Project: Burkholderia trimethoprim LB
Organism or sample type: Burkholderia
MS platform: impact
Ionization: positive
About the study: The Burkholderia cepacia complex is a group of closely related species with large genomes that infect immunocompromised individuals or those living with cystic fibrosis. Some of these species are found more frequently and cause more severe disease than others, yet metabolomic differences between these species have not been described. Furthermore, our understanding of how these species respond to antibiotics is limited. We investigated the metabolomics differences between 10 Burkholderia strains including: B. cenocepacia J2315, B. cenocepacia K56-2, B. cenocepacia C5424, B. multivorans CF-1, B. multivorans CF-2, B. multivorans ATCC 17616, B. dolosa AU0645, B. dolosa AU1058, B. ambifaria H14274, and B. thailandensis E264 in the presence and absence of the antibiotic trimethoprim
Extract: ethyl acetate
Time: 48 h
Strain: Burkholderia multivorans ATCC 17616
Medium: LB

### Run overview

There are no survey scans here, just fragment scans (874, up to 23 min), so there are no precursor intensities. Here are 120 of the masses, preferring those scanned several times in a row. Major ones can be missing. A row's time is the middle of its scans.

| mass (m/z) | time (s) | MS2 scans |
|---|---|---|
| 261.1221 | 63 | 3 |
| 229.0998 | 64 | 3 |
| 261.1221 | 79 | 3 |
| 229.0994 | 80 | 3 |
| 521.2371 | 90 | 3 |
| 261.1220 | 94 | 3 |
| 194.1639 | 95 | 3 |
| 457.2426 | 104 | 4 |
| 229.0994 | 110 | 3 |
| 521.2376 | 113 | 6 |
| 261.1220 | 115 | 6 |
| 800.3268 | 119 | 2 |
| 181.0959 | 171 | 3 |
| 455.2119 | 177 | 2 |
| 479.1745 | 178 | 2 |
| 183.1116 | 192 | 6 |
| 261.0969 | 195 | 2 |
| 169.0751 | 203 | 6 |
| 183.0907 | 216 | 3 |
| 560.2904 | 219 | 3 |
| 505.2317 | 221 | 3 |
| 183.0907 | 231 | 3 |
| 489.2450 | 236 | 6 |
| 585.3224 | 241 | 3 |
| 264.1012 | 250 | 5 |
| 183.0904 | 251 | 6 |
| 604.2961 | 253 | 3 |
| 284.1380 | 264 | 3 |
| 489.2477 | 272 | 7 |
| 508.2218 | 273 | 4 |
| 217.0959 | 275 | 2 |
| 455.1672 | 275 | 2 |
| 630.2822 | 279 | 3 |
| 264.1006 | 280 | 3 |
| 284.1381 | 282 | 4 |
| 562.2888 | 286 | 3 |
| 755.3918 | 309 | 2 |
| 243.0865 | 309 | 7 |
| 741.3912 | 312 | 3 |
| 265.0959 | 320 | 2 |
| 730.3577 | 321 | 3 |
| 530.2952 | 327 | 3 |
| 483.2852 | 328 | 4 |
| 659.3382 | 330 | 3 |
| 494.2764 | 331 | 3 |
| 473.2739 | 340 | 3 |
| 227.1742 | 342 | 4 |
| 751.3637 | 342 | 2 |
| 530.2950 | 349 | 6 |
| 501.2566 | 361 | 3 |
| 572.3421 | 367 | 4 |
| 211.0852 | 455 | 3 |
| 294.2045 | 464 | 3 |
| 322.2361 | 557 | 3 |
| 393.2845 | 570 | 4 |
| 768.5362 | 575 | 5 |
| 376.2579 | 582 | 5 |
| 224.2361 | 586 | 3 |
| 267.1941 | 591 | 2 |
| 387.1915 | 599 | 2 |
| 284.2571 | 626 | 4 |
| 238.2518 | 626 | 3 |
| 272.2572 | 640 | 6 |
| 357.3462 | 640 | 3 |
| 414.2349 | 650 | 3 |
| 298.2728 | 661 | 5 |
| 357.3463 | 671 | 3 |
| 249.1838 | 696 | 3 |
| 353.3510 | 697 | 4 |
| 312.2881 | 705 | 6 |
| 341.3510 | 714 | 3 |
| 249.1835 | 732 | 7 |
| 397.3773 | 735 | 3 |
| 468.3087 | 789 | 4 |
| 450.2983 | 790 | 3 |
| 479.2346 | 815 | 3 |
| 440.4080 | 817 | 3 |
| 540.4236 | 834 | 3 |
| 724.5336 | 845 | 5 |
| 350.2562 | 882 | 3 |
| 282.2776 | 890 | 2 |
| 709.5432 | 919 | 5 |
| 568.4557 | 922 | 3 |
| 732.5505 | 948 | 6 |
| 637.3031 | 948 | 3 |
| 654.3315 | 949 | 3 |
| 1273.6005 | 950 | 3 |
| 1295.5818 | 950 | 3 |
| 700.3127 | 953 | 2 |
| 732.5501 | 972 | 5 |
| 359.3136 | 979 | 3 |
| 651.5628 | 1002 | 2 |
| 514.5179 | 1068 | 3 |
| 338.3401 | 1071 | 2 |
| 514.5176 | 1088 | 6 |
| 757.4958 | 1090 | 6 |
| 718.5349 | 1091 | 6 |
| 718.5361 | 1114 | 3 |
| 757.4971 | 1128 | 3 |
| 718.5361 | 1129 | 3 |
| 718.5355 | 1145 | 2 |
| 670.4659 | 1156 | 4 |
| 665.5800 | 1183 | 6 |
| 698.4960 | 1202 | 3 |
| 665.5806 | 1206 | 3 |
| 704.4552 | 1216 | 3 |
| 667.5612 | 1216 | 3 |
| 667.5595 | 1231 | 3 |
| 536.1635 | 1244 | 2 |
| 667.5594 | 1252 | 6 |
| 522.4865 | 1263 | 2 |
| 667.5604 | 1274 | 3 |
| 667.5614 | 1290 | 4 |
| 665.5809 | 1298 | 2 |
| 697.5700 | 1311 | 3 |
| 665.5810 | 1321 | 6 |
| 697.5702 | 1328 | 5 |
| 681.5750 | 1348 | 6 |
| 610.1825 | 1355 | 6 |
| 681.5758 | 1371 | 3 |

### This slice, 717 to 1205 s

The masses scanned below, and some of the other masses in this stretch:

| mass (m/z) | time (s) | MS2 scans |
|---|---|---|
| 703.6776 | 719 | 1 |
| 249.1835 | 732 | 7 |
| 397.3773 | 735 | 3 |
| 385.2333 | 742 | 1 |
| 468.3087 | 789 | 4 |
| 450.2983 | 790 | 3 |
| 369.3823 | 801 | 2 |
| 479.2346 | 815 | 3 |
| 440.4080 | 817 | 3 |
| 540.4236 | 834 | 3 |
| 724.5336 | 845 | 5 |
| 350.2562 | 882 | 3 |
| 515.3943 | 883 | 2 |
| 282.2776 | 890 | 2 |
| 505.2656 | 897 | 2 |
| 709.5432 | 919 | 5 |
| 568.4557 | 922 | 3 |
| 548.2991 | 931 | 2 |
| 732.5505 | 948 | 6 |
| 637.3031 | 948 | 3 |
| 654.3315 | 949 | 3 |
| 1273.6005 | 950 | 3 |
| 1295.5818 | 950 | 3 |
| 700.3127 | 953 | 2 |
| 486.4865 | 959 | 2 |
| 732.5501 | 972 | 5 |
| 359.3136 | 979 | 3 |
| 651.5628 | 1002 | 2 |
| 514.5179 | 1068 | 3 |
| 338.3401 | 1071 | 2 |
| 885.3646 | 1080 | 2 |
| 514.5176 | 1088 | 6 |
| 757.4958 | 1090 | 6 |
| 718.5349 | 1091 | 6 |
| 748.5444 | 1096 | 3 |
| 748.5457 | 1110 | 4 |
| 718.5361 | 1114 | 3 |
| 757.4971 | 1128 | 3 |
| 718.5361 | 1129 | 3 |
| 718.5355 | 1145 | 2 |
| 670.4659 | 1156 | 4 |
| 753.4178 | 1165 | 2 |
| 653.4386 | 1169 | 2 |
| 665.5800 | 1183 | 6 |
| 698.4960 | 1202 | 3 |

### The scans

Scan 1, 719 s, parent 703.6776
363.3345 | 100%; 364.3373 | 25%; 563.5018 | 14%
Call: Ion formula probably C42H88N4NaO2+. This ion alone may not settle the call. Estimated probability 0.60.
Fragment ions: 363.3345: C23H43N2O+

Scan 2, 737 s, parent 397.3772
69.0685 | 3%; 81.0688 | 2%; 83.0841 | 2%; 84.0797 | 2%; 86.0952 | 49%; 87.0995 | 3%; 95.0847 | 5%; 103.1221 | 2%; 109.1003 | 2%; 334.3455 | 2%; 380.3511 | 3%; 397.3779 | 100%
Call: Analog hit: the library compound | CCCCCCCCCCCCCCC(=O)NCCCCCN | [M+H]+ | delta +70.0419 | +C4H6O. So [M+H]+ of C24H48N2O2. The link is tentative.
Fragment ions: 81.0688: C6H9+; 83.0841: C6H11+; 86.0952: C5H12N+; 95.0847: C7H11+; 103.1221: C5H15N2+; 109.1003: C8H13+; 380.3511: C24H46NO2+; 397.3779: precursor

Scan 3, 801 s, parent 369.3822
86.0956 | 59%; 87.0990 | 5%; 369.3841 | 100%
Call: Ion C23H49N2O+, likely [M+H]+ of C23H48N2O; structure open. Estimated probability 0.99.
Fragment ions: 86.0956: C5H12N+; 369.3841: precursor

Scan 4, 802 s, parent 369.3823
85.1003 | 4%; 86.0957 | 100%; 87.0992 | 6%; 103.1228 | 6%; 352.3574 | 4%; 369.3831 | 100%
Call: Ion C23H49N2O+, likely [M+H]+ of C23H48N2O; structure open. Estimated probability 0.99.
Fragment ions: 86.0957: C5H12N+; 103.1228: C5H15N2+; 369.3831: precursor

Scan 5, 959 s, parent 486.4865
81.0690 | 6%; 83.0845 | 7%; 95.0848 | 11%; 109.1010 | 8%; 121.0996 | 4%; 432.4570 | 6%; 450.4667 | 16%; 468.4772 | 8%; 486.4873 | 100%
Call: Ion formula probably C30H64NO3+. Estimated probability 0.65.
Fragment ions: 81.0690: C6H9+; 83.0845: C6H11+; 95.0848: C7H11+; 109.1010: C8H13+; 121.0996: C9H13+; 450.4667: C30H60NO+; 468.4772: C30H62NO2+; 486.4873: precursor

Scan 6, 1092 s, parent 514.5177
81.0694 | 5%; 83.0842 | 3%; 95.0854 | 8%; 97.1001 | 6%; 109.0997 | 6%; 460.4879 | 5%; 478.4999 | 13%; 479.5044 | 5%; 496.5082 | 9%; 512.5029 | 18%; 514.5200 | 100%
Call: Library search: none. Formula: undetermined. Losses from the precursor: H2O to 496.5082, 3 H2O to 460.4879. Small ions: 109.0997 C8H13+, 97.1001 C7H13+, 95.0854 C7H11+, 81.0694 C6H9+.

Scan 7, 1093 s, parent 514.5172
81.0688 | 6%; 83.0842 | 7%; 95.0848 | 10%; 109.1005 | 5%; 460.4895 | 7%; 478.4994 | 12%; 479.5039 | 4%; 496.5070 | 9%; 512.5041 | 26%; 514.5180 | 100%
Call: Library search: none. Formula: undetermined. Losses from the precursor: H2O to 496.5070. Small ions: 109.1005 C8H13+, 95.0848 C7H11+, 83.0842 C6H11+, 81.0688 C6H9+.

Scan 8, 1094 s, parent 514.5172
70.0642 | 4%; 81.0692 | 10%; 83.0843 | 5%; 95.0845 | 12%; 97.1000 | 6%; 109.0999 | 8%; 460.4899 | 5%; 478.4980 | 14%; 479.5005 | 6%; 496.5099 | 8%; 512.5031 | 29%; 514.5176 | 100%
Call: Formula only (level 4): C32H67NO3, [M+H]+.
Fragment ions: 70.0642: C4H8N+; 81.0692: C6H9+; 83.0843: C6H11+; 95.0845: C7H11+; 97.1000: C7H13+; 109.0999: C8H13+; 478.4980: C32H64NO+; 514.5176: precursor

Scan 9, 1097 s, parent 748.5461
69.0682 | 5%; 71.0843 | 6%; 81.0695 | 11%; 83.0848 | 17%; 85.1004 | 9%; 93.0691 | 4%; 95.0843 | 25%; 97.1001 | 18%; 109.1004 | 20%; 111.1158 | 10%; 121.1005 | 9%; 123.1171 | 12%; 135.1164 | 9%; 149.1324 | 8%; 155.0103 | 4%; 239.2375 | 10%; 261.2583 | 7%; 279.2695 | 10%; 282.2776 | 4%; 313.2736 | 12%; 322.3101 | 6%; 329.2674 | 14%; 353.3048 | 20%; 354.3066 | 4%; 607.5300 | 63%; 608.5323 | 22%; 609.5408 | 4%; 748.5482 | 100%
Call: Composition C40H79NO9P+; not identified further. Estimated probability 0.93. Class: Glycerophospholipids.
Fragment ions: 71.0843: C5H11+; 81.0695: C6H9+; 83.0848: C6H11+; 85.1004: C6H13+; 93.0691: C7H9+; 95.0843: C7H11+; 97.1001: C7H13+; 109.1004: C8H13+; 111.1158: C8H15+; 121.1005: C9H13+; 135.1164: C10H15+; 149.1324: C11H17+; 155.0103: C3H8O5P+; 282.2776: C18H36NO+; 313.2736: C22H35N+•; 322.3101: C21H40NO+; 329.2674: C19H37O4+; 353.3048: C22H41O3+; 609.5408: C38H73O5+; 748.5482: precursor

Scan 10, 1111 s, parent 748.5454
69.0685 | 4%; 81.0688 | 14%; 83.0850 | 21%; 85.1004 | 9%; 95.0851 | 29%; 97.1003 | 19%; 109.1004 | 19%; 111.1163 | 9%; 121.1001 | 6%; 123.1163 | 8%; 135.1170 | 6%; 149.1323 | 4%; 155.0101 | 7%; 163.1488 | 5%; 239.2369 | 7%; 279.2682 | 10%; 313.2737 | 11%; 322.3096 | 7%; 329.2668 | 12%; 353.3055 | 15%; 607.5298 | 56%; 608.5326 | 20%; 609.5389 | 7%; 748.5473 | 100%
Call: Composition C40H79NO9P+; not identified further. Estimated probability 0.93. Class: Glycerophospholipids.
Fragment ions: 69.0685: C5H9+; 81.0688: C6H9+; 83.0850: C6H11+; 85.1004: C6H13+; 95.0851: C7H11+; 97.1003: C7H13+; 109.1004: C8H13+; 111.1163: C8H15+; 121.1001: C9H13+; 123.1163: C9H15+; 135.1170: C10H15+; 149.1323: C11H17+; 155.0101: C3H8O5P+; 313.2737: C22H35N+•; 322.3096: C21H40NO+; 329.2668: C19H37O4+; 353.3055: C25H39N+•; 748.5473: precursor

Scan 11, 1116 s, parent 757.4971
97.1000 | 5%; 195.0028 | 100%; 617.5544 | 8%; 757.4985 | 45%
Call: Ion formula probably C39H75NaO10P+. This scan alone may not settle the call. Estimated probability 0.70.
Fragment ions: 97.1000: C7H13+; 195.0028: C3H9NaO6P+; 757.4985: precursor

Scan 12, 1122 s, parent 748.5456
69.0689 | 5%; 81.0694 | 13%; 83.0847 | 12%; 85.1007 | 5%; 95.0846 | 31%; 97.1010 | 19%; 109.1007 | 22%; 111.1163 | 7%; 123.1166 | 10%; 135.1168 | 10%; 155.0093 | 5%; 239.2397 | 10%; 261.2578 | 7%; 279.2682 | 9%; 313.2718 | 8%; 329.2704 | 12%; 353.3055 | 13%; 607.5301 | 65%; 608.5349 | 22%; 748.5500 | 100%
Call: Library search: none. Tentative formulas, best first: C47H74NO6+ 0.21. Small ions: 135.1168 C10H15+, 123.1166 C9H15+, 111.1163 C8H15+, 109.1007 C8H13+, 97.1010 C7H13+, 95.0846 C7H11+, 85.1007 C6H13+, 83.0847 C6H11+, 81.0694 C6H9+, 69.0689 C5H9+.

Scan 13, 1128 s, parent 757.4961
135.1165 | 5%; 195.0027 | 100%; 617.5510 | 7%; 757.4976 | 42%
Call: Ion C39H75NaO10P+, likely [M+Na]+ of C39H75O10P; structure open. Estimated probability 0.86. Class: Glycerophospholipids. This scan alone may not settle the call.
Fragment ions: 135.1165: C10H15+; 195.0027: C3H9NaO6P+; 757.4976: precursor

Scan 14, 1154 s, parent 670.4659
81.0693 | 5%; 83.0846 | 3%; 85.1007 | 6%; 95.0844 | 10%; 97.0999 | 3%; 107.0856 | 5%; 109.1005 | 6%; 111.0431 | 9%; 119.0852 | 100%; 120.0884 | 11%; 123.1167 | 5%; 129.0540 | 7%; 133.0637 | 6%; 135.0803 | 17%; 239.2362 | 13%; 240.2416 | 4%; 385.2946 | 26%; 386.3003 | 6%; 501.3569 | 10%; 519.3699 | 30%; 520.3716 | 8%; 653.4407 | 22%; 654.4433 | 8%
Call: Ion formula probably C40H64NO7+. Estimated probability 0.70.
Fragment ions: 81.0693: C6H9+; 85.1007: C6H13+; 95.0844: C7H11+; 107.0856: C8H11+; 109.1005: C8H13+; 111.0431: C6H7O2+; 119.0852: C9H11+; 123.1167: C9H15+; 129.0540: C6H9O3+; 133.0637: C9H9O+; 135.0803: C9H11O+; 239.2362: C16H31O+; 501.3569: C31H49O5+; 519.3699: C34H49NO3+•; 653.4407: C40H61O7+

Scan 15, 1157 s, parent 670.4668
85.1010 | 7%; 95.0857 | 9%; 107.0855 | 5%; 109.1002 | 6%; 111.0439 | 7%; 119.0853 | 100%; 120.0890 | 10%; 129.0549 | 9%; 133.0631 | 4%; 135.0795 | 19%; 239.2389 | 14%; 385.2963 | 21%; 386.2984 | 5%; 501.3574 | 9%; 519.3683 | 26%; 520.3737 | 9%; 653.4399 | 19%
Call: Ion formula probably C40H64NO7+. Estimated probability 0.70.
Fragment ions: 85.1010: C6H13+; 95.0857: C7H11+; 107.0855: C8H11+; 109.1002: C8H13+; 111.0439: C6H7O2+; 119.0853: C9H11+; 133.0631: C9H9O+; 135.0795: C9H11O+; 385.2963: C25H39NO2+•; 519.3683: C34H49NO3+•; 653.4399: C40H61O7+

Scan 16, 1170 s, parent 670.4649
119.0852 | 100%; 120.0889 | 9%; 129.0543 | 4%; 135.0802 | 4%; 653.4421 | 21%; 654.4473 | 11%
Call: Ion formula probably C40H64NO7+. Estimated probability 0.77.
Fragment ions: 119.0852: C9H11+; 654.4473: C40H62O7+•

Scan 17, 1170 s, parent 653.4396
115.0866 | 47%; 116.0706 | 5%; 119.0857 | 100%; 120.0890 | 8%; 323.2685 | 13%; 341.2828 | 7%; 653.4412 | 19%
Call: Ion formula probably C40H61O7+. This ion alone may not settle the call. Estimated probability 0.71.
Fragment ions: 119.0857: C9H11+; 341.2828: C24H37O+; 653.4412: precursor

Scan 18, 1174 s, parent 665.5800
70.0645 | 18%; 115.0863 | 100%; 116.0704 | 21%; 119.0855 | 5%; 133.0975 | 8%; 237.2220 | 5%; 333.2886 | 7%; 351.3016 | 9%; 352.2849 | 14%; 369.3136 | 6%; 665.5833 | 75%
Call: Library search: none. Tentative formulas, best first: C40H77N2O5+ 0.74. Assuming C40H77N2O5+: fragments: 351.3016 C26H39+, 333.2886 C21H37N2O+, 119.0855 C9H11+, 116.0704 C5H10NO2+, 115.0863 C5H11N2O+, 70.0645 C4H8N+.

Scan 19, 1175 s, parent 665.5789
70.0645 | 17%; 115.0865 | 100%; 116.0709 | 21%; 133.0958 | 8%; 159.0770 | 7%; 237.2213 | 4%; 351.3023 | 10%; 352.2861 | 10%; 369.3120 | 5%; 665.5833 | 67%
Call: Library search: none. Tentative formulas, best first: C40H77N2O5+ 0.67. Assuming C40H77N2O5+: assigned ions: 351.3023 C26H39+, 133.0958 C5H13N2O2+, 116.0709 C5H10NO2+, 115.0865 C5H11N2O+, 70.0645 C4H8N+.

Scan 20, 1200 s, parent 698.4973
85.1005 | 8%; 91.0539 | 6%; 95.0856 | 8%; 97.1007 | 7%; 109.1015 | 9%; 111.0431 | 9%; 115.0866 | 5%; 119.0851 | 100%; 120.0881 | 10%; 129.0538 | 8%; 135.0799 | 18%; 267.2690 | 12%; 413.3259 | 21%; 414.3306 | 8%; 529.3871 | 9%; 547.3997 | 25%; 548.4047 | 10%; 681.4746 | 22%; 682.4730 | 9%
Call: Ion formula probably C42H68NO7+. Estimated probability 0.64.
Fragment ions: 85.1005: C6H13+; 91.0539: C7H7+; 95.0856: C7H11+; 97.1007: C7H13+; 109.1015: C8H13+; 111.0431: C6H7O2+; 119.0851: C9H11+; 129.0538: C6H9O3+; 135.0799: C9H11O+; 529.3871: C33H53O5+; 547.3997: C36H53NO3+•

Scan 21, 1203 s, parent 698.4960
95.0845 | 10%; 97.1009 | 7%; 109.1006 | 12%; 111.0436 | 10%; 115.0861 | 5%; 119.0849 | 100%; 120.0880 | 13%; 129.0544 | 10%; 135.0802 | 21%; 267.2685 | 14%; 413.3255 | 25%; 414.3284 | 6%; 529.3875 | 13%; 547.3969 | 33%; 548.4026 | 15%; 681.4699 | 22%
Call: Ion formula probably C42H68NO7+. Estimated probability 0.64.
Chance of each structure for C42H64O7 [M+NH4]+: CCCCCCCCCCCCCCCCCC(=O)OCC(O)C1OC(c2ccc(C)c(C)c2)OC2COC(c3ccc(C)c(C)c3)OC21 33%; none of these 67%
Fragment ions: 95.0845: C7H11+; 97.1009: C7H13+; 109.1006: C8H13+; 111.0436: C6H7O2+; 119.0849: C9H11+; 129.0544: C6H9O3+; 135.0802: C9H11O+; 413.3255: C24H45O5+; 529.3875: C33H53O5+; 547.3969: C33H55O6+; 681.4699: C42H65O7+

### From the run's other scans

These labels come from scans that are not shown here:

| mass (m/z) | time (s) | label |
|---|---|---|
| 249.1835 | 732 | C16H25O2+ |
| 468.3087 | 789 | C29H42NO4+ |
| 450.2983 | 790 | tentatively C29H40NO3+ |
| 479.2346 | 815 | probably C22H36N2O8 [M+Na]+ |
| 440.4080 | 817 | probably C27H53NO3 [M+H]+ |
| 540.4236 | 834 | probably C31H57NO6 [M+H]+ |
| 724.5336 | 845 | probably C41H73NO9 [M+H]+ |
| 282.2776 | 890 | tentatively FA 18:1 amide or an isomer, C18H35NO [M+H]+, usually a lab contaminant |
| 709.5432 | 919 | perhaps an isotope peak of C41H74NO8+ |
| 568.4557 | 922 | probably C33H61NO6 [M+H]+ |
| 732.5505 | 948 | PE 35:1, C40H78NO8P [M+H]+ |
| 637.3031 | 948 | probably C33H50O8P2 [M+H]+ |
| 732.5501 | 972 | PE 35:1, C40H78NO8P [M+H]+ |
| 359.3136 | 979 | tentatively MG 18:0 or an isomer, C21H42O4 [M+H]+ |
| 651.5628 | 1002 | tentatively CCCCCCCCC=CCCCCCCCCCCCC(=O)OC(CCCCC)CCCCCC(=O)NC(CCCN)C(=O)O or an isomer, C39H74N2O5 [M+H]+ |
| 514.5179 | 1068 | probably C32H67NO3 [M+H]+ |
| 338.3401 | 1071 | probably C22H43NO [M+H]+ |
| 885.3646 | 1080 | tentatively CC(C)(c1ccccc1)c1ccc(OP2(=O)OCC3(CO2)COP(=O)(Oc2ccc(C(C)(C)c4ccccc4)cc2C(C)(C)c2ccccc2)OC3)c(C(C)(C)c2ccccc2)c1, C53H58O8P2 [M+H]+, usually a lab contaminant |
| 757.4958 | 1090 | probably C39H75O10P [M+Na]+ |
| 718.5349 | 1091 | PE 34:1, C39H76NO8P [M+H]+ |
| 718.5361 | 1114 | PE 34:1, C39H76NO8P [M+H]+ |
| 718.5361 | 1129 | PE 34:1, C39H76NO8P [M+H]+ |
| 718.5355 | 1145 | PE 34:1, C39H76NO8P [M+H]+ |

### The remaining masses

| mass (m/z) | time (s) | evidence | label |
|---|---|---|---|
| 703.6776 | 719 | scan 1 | tentatively C42H88N4NaO2+ |
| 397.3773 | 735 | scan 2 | probably C24H48N2O2 [M+H]+ |
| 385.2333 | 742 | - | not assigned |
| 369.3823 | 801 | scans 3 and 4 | probably C23H48N2O [M+H]+ |
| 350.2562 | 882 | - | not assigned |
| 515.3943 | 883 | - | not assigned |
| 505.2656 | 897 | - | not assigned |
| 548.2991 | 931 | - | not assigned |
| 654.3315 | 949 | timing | probably [M+NH4]+ of the molecule that gives 637.3031 (C33H50O8P2) |
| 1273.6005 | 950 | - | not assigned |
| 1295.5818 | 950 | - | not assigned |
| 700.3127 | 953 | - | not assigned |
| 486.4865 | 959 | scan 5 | tentatively C30H64NO3+ |
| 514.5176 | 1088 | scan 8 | probably C32H67NO3 [M+H]+ |
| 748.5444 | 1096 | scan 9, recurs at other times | C40H79NO9P+ (perhaps background, or a peak's tail) |
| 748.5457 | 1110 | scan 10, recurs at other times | C40H79NO9P+ (perhaps background, or a peak's tail) |
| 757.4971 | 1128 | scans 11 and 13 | probably C39H75O10P [M+Na]+ |
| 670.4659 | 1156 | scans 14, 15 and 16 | tentatively C40H64NO7+ |
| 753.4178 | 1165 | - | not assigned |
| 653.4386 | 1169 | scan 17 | tentatively C40H61O7+ |
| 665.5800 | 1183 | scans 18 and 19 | not assigned |
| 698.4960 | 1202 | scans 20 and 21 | tentatively C42H68NO7+ |

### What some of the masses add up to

- At 948 s, 2 masses probably come from one molecule, C33H50O8P2: 637.3031 [M+H]+ and 654.3315 [M+NH4]+.